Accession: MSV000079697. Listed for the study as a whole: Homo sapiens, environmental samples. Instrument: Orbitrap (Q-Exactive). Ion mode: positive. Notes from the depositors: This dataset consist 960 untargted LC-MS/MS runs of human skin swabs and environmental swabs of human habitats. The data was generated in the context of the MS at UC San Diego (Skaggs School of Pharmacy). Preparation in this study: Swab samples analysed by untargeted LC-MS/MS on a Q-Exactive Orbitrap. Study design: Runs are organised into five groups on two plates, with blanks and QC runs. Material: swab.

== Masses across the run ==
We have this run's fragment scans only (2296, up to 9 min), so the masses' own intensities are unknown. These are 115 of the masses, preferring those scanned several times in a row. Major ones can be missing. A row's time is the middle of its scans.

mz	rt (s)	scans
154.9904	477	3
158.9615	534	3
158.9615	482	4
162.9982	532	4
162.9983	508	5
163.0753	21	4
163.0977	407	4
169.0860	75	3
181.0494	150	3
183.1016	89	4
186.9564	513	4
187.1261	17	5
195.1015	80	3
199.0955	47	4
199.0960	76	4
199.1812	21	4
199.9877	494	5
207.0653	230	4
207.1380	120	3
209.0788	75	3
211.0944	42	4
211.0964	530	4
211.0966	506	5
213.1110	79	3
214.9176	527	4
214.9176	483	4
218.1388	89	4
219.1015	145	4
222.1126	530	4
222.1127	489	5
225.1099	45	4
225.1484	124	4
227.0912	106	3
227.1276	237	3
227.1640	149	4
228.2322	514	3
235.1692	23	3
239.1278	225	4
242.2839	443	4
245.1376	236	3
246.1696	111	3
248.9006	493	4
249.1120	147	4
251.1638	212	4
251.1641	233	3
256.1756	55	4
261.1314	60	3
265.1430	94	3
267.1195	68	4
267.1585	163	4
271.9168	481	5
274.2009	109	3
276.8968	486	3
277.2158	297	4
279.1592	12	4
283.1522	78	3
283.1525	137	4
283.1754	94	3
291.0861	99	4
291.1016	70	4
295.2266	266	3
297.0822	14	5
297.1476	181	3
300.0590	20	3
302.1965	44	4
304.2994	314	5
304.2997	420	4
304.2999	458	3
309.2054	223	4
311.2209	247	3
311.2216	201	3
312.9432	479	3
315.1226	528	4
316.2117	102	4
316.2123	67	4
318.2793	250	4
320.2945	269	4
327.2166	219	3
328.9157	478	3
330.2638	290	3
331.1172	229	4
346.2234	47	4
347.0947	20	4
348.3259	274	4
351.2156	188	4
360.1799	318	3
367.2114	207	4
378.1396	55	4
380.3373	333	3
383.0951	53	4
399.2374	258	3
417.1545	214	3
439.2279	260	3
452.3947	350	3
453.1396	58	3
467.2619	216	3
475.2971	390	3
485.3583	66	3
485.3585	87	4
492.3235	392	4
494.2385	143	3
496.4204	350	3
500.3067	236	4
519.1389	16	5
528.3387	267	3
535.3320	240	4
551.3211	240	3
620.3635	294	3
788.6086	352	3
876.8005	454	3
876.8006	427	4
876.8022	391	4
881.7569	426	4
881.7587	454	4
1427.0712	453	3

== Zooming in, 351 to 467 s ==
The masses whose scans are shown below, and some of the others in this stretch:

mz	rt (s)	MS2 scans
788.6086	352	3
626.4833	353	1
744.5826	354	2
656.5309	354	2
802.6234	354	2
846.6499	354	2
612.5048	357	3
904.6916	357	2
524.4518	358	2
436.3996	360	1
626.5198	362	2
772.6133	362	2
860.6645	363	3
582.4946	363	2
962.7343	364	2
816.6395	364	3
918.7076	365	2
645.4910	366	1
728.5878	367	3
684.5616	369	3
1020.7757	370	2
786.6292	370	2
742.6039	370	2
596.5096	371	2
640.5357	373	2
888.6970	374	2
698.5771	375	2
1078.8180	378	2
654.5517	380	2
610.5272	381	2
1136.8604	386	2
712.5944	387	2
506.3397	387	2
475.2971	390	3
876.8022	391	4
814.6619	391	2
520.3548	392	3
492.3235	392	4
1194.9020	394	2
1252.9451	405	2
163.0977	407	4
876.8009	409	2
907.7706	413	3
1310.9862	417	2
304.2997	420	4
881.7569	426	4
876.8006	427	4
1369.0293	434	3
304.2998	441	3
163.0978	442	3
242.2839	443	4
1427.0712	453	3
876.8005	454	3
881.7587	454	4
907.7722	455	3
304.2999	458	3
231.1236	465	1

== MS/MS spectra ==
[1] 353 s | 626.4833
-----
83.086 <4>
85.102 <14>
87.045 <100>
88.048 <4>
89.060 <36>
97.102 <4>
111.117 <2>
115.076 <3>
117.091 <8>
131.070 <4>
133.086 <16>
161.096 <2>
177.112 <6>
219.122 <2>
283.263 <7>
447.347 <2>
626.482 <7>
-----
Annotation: C32H68NO10+; most likely C32H64O10 as [M+NH4]+. No structure assigned.
Candidates for C32H64O10 [M+NH4]+, with the chance of each: C=COCCOCCOCCOCCOCCOCCOCCOCCOCCOCCCCCCCCCCCC, p=5% | CCCCCCCCCCCCCCOCCOCCOCCOCCOCCOCCOCCOCCOC(C)=O (in silico), p=5% | not listed, p=90%
Peaks: 85.102: C6H13+ | 87.045: C4H7O2+ | 89.060: C4H9O2+ | 97.102: C7H13+ | 117.091: C6H13O2+ | 133.086: C6H13O3+ | 177.112: C8H17O4+ | 283.263: C18H35O2+ | 626.482: C32H68NO10+ (precursor)

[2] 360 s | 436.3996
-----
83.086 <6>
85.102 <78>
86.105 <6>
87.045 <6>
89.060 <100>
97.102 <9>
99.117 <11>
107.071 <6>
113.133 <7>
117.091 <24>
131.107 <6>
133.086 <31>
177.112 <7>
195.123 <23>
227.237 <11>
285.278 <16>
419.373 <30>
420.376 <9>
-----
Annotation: C24H54NO5+; most likely C24H50O5 as [M+NH4]+. No structure assigned. Class: Organooxygen compounds.
Candidates for C24H50O5 [M+NH4]+, with the chance of each: 2-[2-[2-(2-hexadecoxyethoxy)ethoxy]ethoxy]ethanol, CCCCCCCCCCCCCCCCOCCOCCOCCOCCO, p=43% | CCCCCCCCCCCCOCC(C)OCC(C)OCC(C)OCC(C)O, p=8% | CCCCCCCCCCCCCCCOCC(C)OCCOCCOCCO (in silico), p=3% | not listed, p=46%
Peaks: 83.086: C6H11+ | 85.102: C6H13+ | 87.045: C4H7O2+ | 97.102: C7H13+ | 99.117: C7H15+ | 107.071: C4H11O3+ | 113.133: C8H17+ | 117.091: C6H13O2+ | 131.107: C7H15O2+ | 195.123: C8H19O5+ | 227.237: C15H31O+ | 419.373: C24H51O5+ loss of NH3

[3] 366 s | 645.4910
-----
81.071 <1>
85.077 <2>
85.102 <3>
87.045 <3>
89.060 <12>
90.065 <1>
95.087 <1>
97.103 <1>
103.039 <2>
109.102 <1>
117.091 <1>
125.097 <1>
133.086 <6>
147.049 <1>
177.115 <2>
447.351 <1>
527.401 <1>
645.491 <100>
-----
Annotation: C34H70NaO9+; most likely C34H70O9 as [M+Na]+. No structure assigned. Class: Organooxygen compounds. Another ion of the same compound would help confirm this.
Peaks: 85.102: C6H13+ | 87.045: C4H7O2+ | 103.039: C4H7O3+ | 117.091: C6H13O2+ | 645.491: C34H70NaO9+ (precursor)

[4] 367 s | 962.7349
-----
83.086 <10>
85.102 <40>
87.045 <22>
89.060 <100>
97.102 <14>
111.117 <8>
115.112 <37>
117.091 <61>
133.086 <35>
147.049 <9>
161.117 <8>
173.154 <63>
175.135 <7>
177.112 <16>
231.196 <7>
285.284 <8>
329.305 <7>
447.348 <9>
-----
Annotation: Ion formula probably C49H104NO16+.
Peaks: 83.086: C6H11+ | 85.102: C6H13+ | 87.045: C4H7O2+ | 89.060: C4H9O2+ | 97.102: C7H13+ | 111.117: C8H15+ | 115.112: C7H15O+ | 117.091: C6H13O2+ | 133.086: C6H13O3+ | 161.117: C8H17O3+ | 173.154: C10H21O2+ | 177.112: C8H17O4+ | 231.196: C13H27O3+ | 329.305: C20H41O3+ | 447.348: C28H47O4+

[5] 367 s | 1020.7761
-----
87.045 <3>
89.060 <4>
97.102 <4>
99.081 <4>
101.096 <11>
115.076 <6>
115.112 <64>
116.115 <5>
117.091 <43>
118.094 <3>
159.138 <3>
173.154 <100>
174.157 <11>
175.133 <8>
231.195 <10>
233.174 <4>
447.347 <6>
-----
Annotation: Ion formula probably C52H110NO17+.
Candidates for C52H106O17 [M+NH4]+, with the chance of each: CCCCOCC(C)OCC(C)OCC(C)OCC(C)OCC(C)OCC(C)OCC(C)OCC(C)OCC(C)OCC(C)OCC(C)OCC(C)OCC(C)OCC(C)OCC(C)OCC(C)O, p=48% | not listed, p=52%
Peaks: 89.060: C4H9O2+ | 97.102: C7H13+ | 101.096: C6H13O+ | 115.076: C6H11O2+ | 115.112: C7H15O+ | 117.091: C6H13O2+ | 173.154: C10H21O2+ | 175.133: C9H19O3+ | 231.195: C13H27O3+ | 447.347: C28H47O4+

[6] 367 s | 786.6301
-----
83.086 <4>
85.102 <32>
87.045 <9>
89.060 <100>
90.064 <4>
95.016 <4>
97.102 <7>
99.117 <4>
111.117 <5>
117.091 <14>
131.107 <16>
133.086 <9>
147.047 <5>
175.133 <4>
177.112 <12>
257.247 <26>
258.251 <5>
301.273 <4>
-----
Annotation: [M+NH4]+ of C41H84O12; a weak lead is CCCCCCCCCCCCCCOCC(C)OCC(C)OCC(C)OCC(C)OCC(C)OCCOCCOCCOCCOCCOCCO or something close to it. Class: Organooxygen compounds.
Candidates for C41H84O12 [M+NH4]+, with the chance of each: CCCCCCCCCCCCCCOCC(C)OCC(C)OCC(C)OCC(C)OCC(C)OCCOCCOCCOCCOCCOCCO, p=12% | not listed, p=88%
Peaks: 83.086: C6H11+ | 85.102: C6H13+ | 87.045: C4H7O2+ | 97.102: C7H13+ | 99.117: C7H15+ | 111.117: C8H15+ | 117.091: C6H13O2+ | 131.107: C7H15O2+ | 175.133: C9H19O3+ | 257.247: C16H33O2+ | 301.273: C18H37O3+

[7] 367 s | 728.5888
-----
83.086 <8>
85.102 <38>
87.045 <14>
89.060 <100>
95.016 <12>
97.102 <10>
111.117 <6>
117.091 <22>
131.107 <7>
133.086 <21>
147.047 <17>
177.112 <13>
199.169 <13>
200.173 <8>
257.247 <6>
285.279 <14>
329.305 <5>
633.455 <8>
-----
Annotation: [M+NH4]+ of C38H78O11; a weak lead is CCCCCCCCCCCCCCCCCCOCCOCCOCCOCCOCCOCCOCCOCCOCCOCCO or something close to it. Class: Organooxygen compounds.
Candidates for C38H78O11 [M+NH4]+, with the chance of each: CCCCCCCCCCCCCCCCCCOCCOCCOCCOCCOCCOCCOCCOCCOCCOCCO, p=8% | CCCCCCCCCCCCCCOCC(C)OCC(C)OCC(C)OCC(C)OCCOCCOCCOCCOCCOCCO, p=4% | CCCCCCCCCCCCCCOCCOCCOCCOCCOCCOCCOCCOCCOCCOCCOCCCC (in silico), p=3% | not listed, p=85%
Peaks: 83.086: C6H11+ | 85.102: C6H13+ | 87.045: C4H7O2+ | 97.102: C7H13+ | 111.117: C8H15+ | 117.091: C6H13O2+ | 131.107: C7H15O2+ | 199.169: C12H23O2+ | 257.247: C16H33O2+ | 285.279: C18H37O2+ | 329.305: C20H41O3+

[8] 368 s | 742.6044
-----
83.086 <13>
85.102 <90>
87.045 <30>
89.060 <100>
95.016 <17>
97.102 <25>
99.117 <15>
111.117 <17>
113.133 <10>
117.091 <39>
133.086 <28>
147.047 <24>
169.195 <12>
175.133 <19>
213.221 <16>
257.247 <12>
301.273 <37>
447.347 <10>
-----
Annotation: C39H84NO11+; most likely C39H80O11 as [M+NH4]+. No structure assigned. Class: Organooxygen compounds. This scan alone may not settle the call.
Peaks: 83.086: C6H11+ | 85.102: C6H13+ | 87.045: C4H7O2+ | 97.102: C7H13+ | 99.117: C7H15+ | 111.117: C8H15+ | 113.133: C8H17+ | 117.091: C6H13O2+ | 169.195: C12H25+ | 175.133: C9H19O3+ | 213.221: C14H29O+ | 257.247: C16H33O2+ | 301.273: C18H37O3+

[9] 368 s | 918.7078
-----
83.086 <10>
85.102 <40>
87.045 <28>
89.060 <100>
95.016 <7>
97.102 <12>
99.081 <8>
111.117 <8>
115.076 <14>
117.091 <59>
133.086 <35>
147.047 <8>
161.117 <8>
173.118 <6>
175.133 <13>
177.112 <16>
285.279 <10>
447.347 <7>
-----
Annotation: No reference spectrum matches. No formula scored well. Small ions: 173.118 C9H17O3+, 117.091 C6H13O2+, 115.076 C6H11O2+, 111.117 C8H15+, 99.081 C6H11O+, 97.102 C7H13+, 89.060 C4H9O2+, 87.045 C4H7O2+, 85.102 C6H13+, 83.086 C6H11+. Often a marker: 89.060 (polyethylene glycol unit); isomers are possible.

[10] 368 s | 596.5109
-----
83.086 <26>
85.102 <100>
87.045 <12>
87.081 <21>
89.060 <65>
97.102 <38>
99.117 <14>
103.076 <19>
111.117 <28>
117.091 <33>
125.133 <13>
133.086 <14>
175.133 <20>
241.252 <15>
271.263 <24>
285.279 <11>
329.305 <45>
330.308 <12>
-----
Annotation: [M+NH4]+ of C32H66O8; a weak lead is CCCCCCCCCCCCCCCOCC(C)OCC(C)OCC(C)OCCOCCOCCOCCO or something close to it. Class: Organooxygen compounds.
Peaks: 83.086: C6H11+ | 85.102: C6H13+ | 87.045: C4H7O2+ | 87.081: C5H11O+ | 97.102: C7H13+ | 99.117: C7H15+ | 103.076: C5H11O2+ | 111.117: C8H15+ | 117.091: C6H13O2+ | 125.133: C9H17+ | 175.133: C9H19O3+ | 241.252: C16H33O+ | 271.263: C17H35O2+ | 285.279: C18H37O2+

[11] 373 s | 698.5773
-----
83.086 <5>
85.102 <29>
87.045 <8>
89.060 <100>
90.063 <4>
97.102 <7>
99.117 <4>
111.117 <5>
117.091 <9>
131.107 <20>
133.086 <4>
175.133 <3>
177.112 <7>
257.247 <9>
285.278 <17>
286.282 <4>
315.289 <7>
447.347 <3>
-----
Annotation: C37H80NO10+; most likely C37H76O10 as [M+NH4]+. No structure assigned. Class: Organooxygen compounds.
Candidates for C37H76O10 [M+NH4]+, with the chance of each: CCCCCCCCCCCCCCOCC(C)OCC(C)OCC(C)OCC(C)OCC(C)OCCOCCOCCOCCO, p=10% | not listed, p=90%
Peaks: 83.086: C6H11+ | 85.102: C6H13+ | 87.045: C4H7O2+ | 97.102: C7H13+ | 111.117: C8H15+ | 117.091: C6H13O2+ | 131.107: C7H15O2+ | 257.247: C16H33O2+ | 285.278: C18H37O2+ | 315.289: C19H39O3+

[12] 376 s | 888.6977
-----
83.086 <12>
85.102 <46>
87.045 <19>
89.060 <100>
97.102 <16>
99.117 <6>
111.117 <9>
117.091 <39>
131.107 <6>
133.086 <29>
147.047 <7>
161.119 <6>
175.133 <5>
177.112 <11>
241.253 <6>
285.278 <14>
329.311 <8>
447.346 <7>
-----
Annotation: C46H98NO14+; most likely C46H94O14 as [M+NH4]+. No structure assigned.
Peaks: 83.086: C6H11+ | 85.102: C6H13+ | 87.045: C4H7O2+ | 89.060: C4H9O2+ | 97.102: C7H13+ | 99.117: C7H15+ | 111.117: C8H15+ | 117.091: C6H13O2+ | 131.107: C7H15O2+ | 133.086: C6H13O3+ | 175.133: C9H19O3+ | 177.112: C8H17O4+ | 241.253: C16H33O+ | 285.278: C18H37O2+ | 447.346: C28H47O4+

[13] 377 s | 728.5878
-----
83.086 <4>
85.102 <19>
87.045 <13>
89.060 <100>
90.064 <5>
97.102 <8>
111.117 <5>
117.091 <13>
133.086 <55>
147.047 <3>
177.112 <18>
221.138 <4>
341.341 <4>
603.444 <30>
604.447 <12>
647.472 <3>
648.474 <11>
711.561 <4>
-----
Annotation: [M+NH4]+ of C38H78O11; a weak lead is CCCCCCCCCCCCCCCCCCOCCOCCOCCOCCOCCOCCOCCOCCOCCOCCO or something close to it. Class: Organooxygen compounds.
Peaks: 83.086: C6H11+ | 85.102: C6H13+ | 87.045: C4H7O2+ | 97.102: C7H13+ | 111.117: C8H15+ | 117.091: C6H13O2+ | 341.341: C22H45O2+

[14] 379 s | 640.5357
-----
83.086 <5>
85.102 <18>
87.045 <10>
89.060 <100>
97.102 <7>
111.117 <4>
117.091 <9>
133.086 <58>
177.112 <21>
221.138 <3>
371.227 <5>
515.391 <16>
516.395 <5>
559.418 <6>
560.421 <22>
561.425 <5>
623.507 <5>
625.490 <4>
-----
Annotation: C34H74NO9+; most likely C34H70O9 as [M+NH4]+. No structure assigned. Class: Organooxygen compounds.
Candidates for C34H70O9 [M+NH4]+, with the chance of each: CCCCCCCCCCCCCCCCCCOCCOCCOCCOCCOCCOCCOCCOCCO, p=29% | CCCCCCCCCCCCCCCOCC(C)OCC(C)OCC(C)OCCOCCOCCOCCOCCO, p=7% | CCCCCCCCCCCCCCCCOCC(C)OCC(C)OCCOCCOCCOCCOCCOCCO, p=4% | not listed, p=60%
Peaks: 83.086: C6H11+ | 85.102: C6H13+ | 87.045: C4H7O2+ | 97.102: C7H13+ | 111.117: C8H15+ | 117.091: C6H13O2+ | 371.227: C16H35O9+ | 623.507: C34H71O9+ loss of NH3

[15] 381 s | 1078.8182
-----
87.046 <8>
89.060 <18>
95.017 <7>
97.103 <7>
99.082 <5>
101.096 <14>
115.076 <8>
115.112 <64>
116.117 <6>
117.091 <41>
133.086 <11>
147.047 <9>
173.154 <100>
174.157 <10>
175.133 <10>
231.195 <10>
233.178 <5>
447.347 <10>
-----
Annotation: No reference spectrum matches. No formula scored well. Small ions: 133.086 C6H13O3+, 117.091 C6H13O2+, 115.112 C7H15O+, 115.076 C6H11O2+, 101.096 C6H13O+, 89.060 C4H9O2+. Often a marker: 89.060 (polyethylene glycol unit); isomers are possible.

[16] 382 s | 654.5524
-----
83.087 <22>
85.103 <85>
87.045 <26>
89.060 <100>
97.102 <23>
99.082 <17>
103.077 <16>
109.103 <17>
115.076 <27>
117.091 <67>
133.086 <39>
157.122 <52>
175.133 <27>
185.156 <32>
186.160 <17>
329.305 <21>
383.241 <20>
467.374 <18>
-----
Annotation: Ion formula probably C35H76NO9+. Class: Organooxygen compounds.
Candidates for C35H72O9 [M+NH4]+, with the chance of each: CCCCCCCCCCCCCCOCC(C)OCC(C)OCC(C)OCC(C)OCC(C)OCCOCCOCCO, p=24% | CCCCCCCCCCCCCCCOCC(C)OCC(C)OCC(C)OCC(C)OCCOCCOCCOCCO, p=12% | CCCCCCCCCCCCCOCC(C)OCC(C)OCC(C)OCC(C)OCC(C)OCC(C)OCCOCCO, p=4% | not listed, p=60%
Peaks: 87.045: C4H7O2+ | 97.102: C7H13+ | 115.076: C6H11O2+ | 117.091: C6H13O2+ | 157.122: C9H17O2+ | 175.133: C9H19O3+ | 329.305: C20H41O3+

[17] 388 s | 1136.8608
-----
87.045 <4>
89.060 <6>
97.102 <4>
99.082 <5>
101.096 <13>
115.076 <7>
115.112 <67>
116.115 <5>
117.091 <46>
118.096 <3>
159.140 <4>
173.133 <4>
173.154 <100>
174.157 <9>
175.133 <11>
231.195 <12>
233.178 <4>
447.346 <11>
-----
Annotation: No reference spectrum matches. No formula scored well. Small ions: 117.091 C6H13O2+, 115.112 C7H15O+, 115.076 C6H11O2+, 101.096 C6H13O+, 89.060 C4H9O2+.

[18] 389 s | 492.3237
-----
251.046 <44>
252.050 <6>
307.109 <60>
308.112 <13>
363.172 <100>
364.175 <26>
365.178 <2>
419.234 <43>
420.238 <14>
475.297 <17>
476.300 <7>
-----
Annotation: [M+NH4]+ of C28H43O4P; best candidate, uncertain: bis(2,4-ditert-butylphenyl) hydrogen phosphate, CC(C)(C)c1ccc(OP(=O)(O)Oc2ccc(C(C)(C)C)cc2C(C)(C)C)c(C(C)(C)C)c1. Class: Organic phosphoric acids and derivatives.
Candidates for C28H43O4P [M+NH4]+, with the chance of each: bis(2,4-ditert-butylphenyl) hydrogen phosphate, CC(C)(C)c1ccc(OP(=O)(O)Oc2ccc(C(C)(C)C)cc2C(C)(C)C)c(C(C)(C)C)c1, p=64% | bis(2,6-ditert-butylphenyl) hydrogen phosphate, CC(C)(C)c1cccc(C(C)(C)C)c1OP(=O)(O)Oc1c(C(C)(C)C)cccc1C(C)(C)C, p=4% | bis(3,5-ditert-butylphenyl) hydrogen phosphate, CC(C)(C)c1cc(OP(=O)(O)Oc2cc(C(C)(C)C)cc(C(C)(C)C)c2)cc(C(C)(C)C)c1, p=3% | not listed, p=29%
Peaks: 251.046: C12H12O4P+ | 307.109: C16H20O4P+ | 363.172: C20H28O4P+ | 419.234: C24H36O4P+ loss of C4H11N | 475.297: C28H44O4P+ loss of NH3

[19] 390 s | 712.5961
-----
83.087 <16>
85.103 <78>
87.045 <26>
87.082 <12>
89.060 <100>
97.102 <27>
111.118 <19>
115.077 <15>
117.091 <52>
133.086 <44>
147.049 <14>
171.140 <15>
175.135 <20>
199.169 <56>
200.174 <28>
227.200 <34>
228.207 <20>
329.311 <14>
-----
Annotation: Ion formula probably C38H82NO10+. This scan alone may not settle the call.
Peaks: 87.045: C4H7O2+ | 97.102: C7H13+ | 117.091: C6H13O2+ | 175.135: C12H17N+• | 199.169: C12H23O2+ | 227.200: C14H27O2+

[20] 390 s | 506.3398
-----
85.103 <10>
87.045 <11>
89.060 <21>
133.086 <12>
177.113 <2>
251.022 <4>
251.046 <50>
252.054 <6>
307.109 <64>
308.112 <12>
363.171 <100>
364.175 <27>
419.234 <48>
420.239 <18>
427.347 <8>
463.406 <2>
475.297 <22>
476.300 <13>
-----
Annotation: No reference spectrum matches. No formula scored well. Precursor loses CH5N to 475.297. Small ions: 89.060 C4H9O2+, 87.045 C4H7O2+. Often a marker: 89.060 (polyethylene glycol unit); isomers are possible.

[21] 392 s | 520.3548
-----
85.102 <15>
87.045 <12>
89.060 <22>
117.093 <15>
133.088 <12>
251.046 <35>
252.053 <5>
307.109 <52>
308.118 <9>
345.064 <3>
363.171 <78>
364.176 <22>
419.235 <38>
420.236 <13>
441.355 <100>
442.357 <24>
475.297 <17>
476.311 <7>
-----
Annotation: Ion formula probably C30H51NO4P+.
Peaks: 85.102: C6H13+ | 251.046: C12H12O4P+ | 307.109: C16H20O4P+ | 363.171: C20H28O4P+ | 419.235: C24H36O4P+ | 475.297: C28H44O4P+ loss of C2H7N

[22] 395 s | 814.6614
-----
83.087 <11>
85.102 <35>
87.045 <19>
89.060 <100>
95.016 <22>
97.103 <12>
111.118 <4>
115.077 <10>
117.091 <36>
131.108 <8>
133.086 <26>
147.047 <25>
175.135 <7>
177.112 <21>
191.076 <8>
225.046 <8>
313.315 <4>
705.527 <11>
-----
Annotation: [M+NH4]+ of C43H88O12; a weak lead is CCCCCCCCCCCCCCCCCCOCCOCCOCCCCCOCCOCCOCCOCCOCCOCCOCCOCCO or something close to it. This scan alone may not settle the call.
Peaks: 85.102: C6H13+ | 87.045: C4H7O2+ | 117.091: C6H13O2+

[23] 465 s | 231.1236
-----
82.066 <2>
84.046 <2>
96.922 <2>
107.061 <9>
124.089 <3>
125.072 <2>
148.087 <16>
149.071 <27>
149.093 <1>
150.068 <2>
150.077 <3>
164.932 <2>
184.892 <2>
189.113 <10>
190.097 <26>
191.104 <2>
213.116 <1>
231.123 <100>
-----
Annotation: The ion is C12H15N4O+.
Peaks: 107.061: C6H7N2+ | 148.087: C8H10N3+ loss of C4H5NO | 149.071: C8H9N2O+ loss of C4H6N2 | 189.113: C10H13N4+ loss of C2H2O | 190.097: C10H12N3O+ loss of C2H3N | 231.123: C12H15N4O+ (precursor)

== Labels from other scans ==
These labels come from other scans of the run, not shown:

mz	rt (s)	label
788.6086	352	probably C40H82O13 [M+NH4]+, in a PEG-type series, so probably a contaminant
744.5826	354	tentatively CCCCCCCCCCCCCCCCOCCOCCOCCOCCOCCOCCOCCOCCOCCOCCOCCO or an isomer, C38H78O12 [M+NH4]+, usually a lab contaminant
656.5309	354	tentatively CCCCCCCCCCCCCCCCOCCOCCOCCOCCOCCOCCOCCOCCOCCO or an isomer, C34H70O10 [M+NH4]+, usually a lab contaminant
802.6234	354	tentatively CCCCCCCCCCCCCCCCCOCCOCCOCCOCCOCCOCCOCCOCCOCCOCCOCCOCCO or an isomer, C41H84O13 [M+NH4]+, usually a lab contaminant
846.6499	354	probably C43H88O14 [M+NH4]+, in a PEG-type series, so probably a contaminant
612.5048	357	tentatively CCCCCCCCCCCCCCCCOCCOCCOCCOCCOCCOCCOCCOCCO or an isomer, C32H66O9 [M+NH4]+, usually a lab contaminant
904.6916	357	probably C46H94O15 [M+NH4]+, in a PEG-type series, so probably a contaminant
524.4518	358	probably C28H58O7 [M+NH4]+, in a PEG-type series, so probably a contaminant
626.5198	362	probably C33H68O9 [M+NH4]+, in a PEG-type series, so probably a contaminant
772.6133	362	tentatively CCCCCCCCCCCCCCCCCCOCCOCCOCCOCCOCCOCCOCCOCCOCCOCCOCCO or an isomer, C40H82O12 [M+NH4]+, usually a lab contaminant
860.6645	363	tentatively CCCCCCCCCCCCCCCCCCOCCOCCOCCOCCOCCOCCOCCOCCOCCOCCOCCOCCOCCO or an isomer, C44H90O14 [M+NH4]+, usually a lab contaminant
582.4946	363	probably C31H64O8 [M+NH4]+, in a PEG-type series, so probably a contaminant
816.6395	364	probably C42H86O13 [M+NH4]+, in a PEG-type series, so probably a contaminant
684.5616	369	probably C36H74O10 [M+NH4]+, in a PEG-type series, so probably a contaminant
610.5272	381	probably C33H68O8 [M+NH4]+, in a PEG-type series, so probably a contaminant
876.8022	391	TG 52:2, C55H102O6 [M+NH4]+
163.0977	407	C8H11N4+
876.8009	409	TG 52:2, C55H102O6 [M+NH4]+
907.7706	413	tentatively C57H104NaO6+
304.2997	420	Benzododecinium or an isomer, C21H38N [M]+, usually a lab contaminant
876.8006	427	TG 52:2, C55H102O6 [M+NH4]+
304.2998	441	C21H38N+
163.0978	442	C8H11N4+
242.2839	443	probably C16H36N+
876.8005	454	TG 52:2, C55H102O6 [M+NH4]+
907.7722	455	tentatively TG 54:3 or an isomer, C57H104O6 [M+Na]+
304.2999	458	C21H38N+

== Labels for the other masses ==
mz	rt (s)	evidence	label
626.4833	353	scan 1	probably C32H64O10 [M+NH4]+
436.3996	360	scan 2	probably C24H50O5 [M+NH4]+, in a PEG-type series, so probably a contaminant
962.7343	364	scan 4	tentatively C49H104NO16+, in a PEG-type series, so probably a contaminant
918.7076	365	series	likely an ethoxylated polymer, in a series with steps of C2H4O
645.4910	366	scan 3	probably C34H70O9 [M+Na]+
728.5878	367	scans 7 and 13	tentatively CCCCCCCCCCCCCCCCCCOCCOCCOCCOCCOCCOCCOCCOCCOCCOCCO or an isomer, C38H78O11 [M+NH4]+, usually a lab contaminant
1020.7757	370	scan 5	tentatively C52H110NO17+, in a PEG-type series, so probably a contaminant
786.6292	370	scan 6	tentatively CCCCCCCCCCCCCCOCC(C)OCC(C)OCC(C)OCC(C)OCC(C)OCCOCCOCCOCCOCCOCCO or an isomer, C41H84O12 [M+NH4]+, usually a lab contaminant
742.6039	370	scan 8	probably C39H80O11 [M+NH4]+, in a PEG-type series, so probably a contaminant
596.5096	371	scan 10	tentatively CCCCCCCCCCCCCCCOCC(C)OCC(C)OCC(C)OCCOCCOCCOCCO or an isomer, C32H66O8 [M+NH4]+, usually a lab contaminant
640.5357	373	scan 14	probably C34H70O9 [M+NH4]+, in a PEG-type series, so probably a contaminant
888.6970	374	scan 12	probably C46H94O14 [M+NH4]+, in a PEG-type series, so probably a contaminant
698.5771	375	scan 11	probably C37H76O10 [M+NH4]+, in a PEG-type series, so probably a contaminant
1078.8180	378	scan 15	unknown
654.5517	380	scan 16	tentatively C35H76NO9+, in a PEG-type series, so probably a contaminant
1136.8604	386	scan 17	unknown
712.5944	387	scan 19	tentatively C38H82NO10+, in a PEG-type series, so probably a contaminant
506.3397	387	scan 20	unknown
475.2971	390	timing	probably [M+H]+ of the molecule that gives 492.3235 (C28H43O4P), usually a lab contaminant
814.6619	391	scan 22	tentatively CCCCCCCCCCCCCCCCCCOCCOCCOCCCCCOCCOCCOCCOCCOCCOCCOCCOCCO or an isomer, C43H88O12 [M+NH4]+, usually a lab contaminant
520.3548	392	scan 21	tentatively C30H51NO4P+
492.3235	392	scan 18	tentatively bis(2,4-ditert-butylphenyl) hydrogen phosphate, C28H43O4P [M+NH4]+, usually a lab contaminant
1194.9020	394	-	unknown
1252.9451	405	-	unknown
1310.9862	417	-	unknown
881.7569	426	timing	probably [M+Na]+ of the molecule that gives 876.8006 (TG 52:2)
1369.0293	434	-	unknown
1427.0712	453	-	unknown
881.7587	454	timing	probably [M+Na]+ of the molecule that gives 876.8005 (TG 52:2)
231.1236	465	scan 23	C12H15N4O+

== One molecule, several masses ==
- At 392 s, 2 masses probably come from one molecule, tentatively bis(2,4-ditert-butylphenyl) hydrogen phosphate (C28H43O4P), usually a lab contaminant: 492.3235 [M+NH4]+ and 475.2971 [M+H]+.
- At 427 s, 2 masses probably come from one molecule, TG 52:2 (C55H102O6): 876.8006 [M+NH4]+ and 881.7569 [M+Na]+.
- At 454 s, 2 masses probably come from one molecule, TG 52:2 (C55H102O6): 876.8005 [M+NH4]+ and 881.7587 [M+Na]+.